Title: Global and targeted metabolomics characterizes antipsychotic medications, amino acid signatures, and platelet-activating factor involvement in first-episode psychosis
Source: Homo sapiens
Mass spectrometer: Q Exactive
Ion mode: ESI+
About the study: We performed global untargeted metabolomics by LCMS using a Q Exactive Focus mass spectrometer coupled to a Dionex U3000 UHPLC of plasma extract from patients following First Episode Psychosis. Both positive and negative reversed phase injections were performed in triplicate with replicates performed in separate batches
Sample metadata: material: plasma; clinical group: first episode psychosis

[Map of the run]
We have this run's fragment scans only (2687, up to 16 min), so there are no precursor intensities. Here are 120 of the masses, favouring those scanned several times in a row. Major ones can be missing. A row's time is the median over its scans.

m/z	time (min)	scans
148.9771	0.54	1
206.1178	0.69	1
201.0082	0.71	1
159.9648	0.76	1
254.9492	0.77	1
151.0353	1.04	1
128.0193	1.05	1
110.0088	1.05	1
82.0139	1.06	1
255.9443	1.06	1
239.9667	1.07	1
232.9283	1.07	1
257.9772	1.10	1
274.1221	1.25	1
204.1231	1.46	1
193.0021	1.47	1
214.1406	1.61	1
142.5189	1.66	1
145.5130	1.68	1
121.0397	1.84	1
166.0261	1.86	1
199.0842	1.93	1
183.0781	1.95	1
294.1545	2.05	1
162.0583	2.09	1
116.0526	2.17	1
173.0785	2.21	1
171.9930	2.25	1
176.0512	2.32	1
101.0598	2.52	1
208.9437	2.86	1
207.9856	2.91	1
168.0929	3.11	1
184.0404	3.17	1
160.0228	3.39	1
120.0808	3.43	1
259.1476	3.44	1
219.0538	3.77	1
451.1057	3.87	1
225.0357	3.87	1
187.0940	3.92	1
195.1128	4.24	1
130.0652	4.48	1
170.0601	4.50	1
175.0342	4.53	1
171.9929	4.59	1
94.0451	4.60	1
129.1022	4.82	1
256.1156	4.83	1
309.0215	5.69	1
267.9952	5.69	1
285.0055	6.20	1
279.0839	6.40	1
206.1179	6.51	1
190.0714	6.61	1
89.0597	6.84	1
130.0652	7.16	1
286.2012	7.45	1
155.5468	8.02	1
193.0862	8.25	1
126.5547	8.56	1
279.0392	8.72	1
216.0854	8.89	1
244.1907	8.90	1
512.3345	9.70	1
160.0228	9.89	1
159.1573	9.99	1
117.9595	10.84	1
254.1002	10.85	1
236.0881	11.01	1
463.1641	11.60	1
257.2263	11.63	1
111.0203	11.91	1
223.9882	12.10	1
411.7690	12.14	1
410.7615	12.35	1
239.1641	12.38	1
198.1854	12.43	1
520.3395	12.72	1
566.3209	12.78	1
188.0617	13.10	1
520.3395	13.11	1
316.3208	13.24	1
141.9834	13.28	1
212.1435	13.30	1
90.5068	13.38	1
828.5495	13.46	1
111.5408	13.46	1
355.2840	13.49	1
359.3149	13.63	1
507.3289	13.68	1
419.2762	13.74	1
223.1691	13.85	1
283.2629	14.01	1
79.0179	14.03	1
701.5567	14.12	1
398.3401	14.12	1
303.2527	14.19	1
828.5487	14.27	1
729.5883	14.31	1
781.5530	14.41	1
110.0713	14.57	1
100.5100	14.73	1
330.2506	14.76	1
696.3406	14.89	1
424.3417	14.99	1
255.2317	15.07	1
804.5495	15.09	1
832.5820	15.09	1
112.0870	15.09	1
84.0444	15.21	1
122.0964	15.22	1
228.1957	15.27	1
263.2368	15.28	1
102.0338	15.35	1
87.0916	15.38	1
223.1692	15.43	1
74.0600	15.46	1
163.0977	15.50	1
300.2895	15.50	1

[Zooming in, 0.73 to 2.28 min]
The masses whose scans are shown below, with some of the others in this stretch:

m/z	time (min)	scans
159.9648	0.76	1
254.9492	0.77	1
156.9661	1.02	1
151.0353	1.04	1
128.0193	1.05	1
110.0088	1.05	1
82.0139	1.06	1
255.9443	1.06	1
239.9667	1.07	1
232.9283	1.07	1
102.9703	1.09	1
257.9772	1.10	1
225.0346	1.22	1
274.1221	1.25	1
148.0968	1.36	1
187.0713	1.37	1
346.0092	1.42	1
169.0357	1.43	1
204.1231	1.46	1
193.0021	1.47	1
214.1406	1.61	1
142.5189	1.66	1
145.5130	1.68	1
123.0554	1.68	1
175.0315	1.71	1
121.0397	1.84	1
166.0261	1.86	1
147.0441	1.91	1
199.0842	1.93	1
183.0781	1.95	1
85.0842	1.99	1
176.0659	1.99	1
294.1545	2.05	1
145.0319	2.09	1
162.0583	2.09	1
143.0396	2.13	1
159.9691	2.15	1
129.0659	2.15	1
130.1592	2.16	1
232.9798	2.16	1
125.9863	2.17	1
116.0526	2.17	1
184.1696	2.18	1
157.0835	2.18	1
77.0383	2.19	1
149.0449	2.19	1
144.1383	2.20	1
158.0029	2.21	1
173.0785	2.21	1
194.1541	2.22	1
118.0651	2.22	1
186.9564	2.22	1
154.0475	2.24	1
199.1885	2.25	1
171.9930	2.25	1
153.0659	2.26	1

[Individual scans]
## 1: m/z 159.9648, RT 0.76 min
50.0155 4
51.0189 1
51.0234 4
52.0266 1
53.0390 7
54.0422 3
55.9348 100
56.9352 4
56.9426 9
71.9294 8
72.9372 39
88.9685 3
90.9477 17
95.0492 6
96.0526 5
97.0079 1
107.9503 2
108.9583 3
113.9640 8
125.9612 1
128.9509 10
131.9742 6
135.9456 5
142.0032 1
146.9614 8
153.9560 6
Reads as inorganic or metal-containing ion.

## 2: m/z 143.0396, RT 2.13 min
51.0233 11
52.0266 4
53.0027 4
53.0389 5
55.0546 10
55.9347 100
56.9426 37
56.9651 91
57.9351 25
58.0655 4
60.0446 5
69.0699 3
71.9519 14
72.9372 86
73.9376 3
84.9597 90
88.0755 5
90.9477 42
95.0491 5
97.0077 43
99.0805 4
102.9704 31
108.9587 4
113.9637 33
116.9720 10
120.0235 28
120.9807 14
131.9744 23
Formula: undetermined. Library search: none.

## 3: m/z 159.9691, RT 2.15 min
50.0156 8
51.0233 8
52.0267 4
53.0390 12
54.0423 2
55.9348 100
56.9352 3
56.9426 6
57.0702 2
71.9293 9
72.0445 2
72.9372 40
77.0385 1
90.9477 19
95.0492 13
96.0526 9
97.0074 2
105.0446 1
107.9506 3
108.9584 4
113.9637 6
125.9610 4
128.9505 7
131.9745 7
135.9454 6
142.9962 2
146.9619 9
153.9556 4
Reads as iron adduct ion (FeC3H6NO3+).

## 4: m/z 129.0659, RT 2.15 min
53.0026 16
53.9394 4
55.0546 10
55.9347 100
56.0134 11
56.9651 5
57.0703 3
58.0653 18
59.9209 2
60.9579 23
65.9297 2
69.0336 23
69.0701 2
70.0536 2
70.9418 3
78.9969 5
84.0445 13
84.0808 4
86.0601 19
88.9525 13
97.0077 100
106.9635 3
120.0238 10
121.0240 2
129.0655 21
The ion is C5H9N2O2+. Much of the strong signal is not assigned to this ion.

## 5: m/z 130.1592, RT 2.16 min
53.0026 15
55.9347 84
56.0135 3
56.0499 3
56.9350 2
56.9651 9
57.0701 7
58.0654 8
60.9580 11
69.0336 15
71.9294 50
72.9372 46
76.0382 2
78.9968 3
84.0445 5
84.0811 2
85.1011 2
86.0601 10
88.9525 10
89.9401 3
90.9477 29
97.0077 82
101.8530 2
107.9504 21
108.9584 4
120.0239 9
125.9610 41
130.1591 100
Tentative composition C8H20N+. The call may need more than this one scan. Much of the strong signal is not assigned to this ion.

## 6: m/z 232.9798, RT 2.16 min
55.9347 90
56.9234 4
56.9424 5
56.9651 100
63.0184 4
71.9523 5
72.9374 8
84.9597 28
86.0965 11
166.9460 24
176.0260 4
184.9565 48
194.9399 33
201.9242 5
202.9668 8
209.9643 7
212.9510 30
Reads as inorganic or metal-containing ion.

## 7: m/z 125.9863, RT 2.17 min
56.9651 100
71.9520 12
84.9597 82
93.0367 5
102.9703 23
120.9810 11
Reads as inorganic or metal-containing ion.

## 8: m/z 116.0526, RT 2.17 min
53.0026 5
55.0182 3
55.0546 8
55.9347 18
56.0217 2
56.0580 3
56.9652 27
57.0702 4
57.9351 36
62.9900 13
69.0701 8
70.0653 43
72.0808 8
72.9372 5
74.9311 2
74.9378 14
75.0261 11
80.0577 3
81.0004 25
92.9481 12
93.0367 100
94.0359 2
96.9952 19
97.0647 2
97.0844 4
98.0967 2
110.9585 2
Reads as aluminium adduct ion (AlC3H9N2O+). A better scan would help confirm this.

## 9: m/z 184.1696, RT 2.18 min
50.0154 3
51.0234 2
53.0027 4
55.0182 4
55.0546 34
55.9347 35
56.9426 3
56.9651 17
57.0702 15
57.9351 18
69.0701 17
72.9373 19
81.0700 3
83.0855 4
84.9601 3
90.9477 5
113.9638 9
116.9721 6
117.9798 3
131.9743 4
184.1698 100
The ion is C11H22NO+.

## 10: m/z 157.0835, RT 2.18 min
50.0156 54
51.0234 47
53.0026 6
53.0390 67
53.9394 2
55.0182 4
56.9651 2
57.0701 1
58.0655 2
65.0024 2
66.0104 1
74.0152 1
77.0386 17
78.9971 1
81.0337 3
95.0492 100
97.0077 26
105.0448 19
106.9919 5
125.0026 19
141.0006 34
Tentative composition C6H14NaO3+. The call may need more than this one scan.

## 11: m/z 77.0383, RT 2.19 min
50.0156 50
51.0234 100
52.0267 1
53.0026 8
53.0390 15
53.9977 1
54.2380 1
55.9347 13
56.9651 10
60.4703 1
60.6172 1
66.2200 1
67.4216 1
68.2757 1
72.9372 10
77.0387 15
Tentative composition C6H5+.
Peaks: 50.0156: C4H2+•; 51.0234: C4H3+ (C2H2 lost); 77.0387: C6H5+ precursor

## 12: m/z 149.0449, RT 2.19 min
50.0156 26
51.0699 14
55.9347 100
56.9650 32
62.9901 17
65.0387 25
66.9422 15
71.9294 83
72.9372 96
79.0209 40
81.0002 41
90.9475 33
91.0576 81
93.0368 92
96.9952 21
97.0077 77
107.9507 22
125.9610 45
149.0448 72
Tentative composition C6H5N4O+. This ion alone may not settle the call. Much of the strong signal is not assigned to this ion.

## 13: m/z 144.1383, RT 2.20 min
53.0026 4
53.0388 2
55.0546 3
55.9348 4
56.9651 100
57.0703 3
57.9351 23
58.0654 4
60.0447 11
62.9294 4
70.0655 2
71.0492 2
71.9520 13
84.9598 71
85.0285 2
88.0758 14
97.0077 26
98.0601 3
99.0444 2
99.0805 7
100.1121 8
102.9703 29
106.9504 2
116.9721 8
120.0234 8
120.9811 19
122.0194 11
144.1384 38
Tentative composition C8H18NO+. The call may need more than this one scan. Much of the strong signal is not assigned to this ion.

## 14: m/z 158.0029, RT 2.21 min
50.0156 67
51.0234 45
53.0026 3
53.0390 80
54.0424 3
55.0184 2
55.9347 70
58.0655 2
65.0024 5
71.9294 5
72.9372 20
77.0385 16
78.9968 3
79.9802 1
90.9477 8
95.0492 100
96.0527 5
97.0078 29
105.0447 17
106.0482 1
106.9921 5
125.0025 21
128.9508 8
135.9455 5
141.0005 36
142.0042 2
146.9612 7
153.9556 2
Formula: undetermined. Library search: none.

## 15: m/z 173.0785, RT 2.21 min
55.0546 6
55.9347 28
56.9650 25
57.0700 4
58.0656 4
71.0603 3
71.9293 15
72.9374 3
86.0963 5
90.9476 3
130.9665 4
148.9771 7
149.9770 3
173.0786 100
Fragments with one fitting formula: 71.0603 C3H7N2+, 57.0700 C4H9+. Formula: undetermined. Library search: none.

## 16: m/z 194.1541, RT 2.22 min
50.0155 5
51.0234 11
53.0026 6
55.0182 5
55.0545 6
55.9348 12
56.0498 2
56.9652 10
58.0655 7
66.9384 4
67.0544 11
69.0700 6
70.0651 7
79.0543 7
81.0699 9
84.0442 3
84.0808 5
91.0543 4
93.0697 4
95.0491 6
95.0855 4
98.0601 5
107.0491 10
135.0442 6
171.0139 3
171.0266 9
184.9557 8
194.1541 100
Tentative composition C12H20NO+.
Peaks: 50.0155: C4H2+•; 51.0234: C4H3+; 53.0026: C3HO+; 55.0182: C3H3O+; 55.0545: C4H7+; 56.0498: C3H6N+; 58.0655: C3H8N+; 67.0544: C5H7+; 69.0700: C5H9+; 70.0651: C4H8N+; 79.0543: C6H7+; 81.0699: C6H9+; 84.0442: C4H6NO+; 84.0808: C5H10N+; 91.0543: C7H7+; 93.0697: C7H9+; 95.0491: C6H7O+ (C6H13N lost); 95.0855: C7H11+ (C5H9NO lost); 98.0601: C5H8NO+ (C7H12 lost); 107.0491: C7H7O+ (C5H13N lost); 194.1541: C12H20NO+ precursor
Possible structures for C12H19NO [M+H]+ (probability): 1-azatricyclo[7.3.1.05,13]tridecan-2-one, O=C1CCC2CCCC3CCCN1C32 (0.23); not listed (0.77)

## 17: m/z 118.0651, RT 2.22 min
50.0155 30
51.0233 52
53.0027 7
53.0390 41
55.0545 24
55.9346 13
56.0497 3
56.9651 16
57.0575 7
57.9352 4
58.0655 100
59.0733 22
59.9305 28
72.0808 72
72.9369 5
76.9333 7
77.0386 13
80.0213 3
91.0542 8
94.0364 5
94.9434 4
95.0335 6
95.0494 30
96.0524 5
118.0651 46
The ion is C8H8N+.

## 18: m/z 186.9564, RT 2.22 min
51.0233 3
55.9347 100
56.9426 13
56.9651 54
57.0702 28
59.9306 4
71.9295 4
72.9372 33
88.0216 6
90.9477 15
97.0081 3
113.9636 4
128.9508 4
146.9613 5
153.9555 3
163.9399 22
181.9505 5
Reads as inorganic or metal-containing ion.

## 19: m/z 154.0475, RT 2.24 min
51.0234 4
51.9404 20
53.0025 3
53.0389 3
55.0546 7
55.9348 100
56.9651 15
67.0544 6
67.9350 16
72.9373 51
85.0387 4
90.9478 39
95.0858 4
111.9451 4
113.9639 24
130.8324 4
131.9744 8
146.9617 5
Reads as inorganic or metal-containing ion.

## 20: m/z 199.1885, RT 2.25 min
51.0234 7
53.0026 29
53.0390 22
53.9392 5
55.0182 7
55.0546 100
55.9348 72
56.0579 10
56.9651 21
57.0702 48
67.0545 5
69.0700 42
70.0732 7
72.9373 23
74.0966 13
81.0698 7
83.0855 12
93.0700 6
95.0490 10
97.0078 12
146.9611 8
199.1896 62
Fragments with one fitting formula: 74.0966 C4H12N+. Formula: undetermined. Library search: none.

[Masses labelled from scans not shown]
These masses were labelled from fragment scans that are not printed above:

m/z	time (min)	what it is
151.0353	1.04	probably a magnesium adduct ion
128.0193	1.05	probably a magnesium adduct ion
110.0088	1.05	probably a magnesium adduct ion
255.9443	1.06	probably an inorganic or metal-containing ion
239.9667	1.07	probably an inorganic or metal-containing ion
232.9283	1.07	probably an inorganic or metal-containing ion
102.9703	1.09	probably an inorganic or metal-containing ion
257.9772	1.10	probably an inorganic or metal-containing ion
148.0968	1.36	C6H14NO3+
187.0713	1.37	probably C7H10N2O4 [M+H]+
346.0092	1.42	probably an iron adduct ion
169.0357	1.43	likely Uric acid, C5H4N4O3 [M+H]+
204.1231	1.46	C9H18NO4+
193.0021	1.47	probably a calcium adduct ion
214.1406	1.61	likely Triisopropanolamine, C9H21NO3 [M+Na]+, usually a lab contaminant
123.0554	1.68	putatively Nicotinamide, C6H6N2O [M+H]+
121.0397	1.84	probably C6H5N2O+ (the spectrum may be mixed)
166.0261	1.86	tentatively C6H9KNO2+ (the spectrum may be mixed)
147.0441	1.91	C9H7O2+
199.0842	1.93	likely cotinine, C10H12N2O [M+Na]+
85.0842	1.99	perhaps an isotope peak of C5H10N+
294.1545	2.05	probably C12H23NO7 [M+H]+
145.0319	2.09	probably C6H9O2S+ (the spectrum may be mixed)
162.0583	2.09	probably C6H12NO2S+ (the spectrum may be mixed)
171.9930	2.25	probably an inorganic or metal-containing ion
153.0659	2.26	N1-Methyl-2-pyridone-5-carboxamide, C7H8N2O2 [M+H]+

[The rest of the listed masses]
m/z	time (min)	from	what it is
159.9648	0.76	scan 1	probably an inorganic or metal-containing ion
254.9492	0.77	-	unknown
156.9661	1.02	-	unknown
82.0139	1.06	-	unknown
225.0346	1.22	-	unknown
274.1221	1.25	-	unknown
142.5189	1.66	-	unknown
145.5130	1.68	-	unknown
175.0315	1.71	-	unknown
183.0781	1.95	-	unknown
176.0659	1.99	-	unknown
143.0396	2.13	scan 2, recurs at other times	unknown (perhaps background, or a peak's tail)
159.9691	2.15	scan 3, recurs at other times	probably an iron adduct ion (perhaps background, or a peak's tail)
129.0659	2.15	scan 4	probably C5H9N2O2+ (the spectrum may be mixed)
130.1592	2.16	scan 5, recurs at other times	tentatively C8H20N+ (the spectrum may be mixed) (perhaps background, or a peak's tail)
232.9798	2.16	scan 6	probably an inorganic or metal-containing ion
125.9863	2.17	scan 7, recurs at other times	probably an inorganic or metal-containing ion (perhaps background, or a peak's tail)
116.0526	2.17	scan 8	probably an aluminium adduct ion
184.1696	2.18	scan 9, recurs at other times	probably C11H22NO+ (perhaps background, or a peak's tail)
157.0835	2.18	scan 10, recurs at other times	tentatively C6H14NaO3+ (perhaps background, or a peak's tail)
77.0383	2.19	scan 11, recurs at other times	tentatively C6H5+ (perhaps background, or a peak's tail)
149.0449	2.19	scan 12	tentatively C6H5N4O+ (the spectrum may be mixed)
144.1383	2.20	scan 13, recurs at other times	tentatively C8H18NO+ (the spectrum may be mixed) (perhaps background, or a peak's tail)
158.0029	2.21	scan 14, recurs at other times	unknown (perhaps background, or a peak's tail)
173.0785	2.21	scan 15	unknown
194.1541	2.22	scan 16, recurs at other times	tentatively C12H20NO+ (perhaps background, or a peak's tail)
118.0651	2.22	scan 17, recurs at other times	probably C8H8N+ (perhaps background, or a peak's tail)
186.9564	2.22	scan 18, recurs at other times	probably an inorganic or metal-containing ion (perhaps background, or a peak's tail)
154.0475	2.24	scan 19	probably an inorganic or metal-containing ion
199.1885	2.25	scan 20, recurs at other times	unknown (perhaps background, or a peak's tail)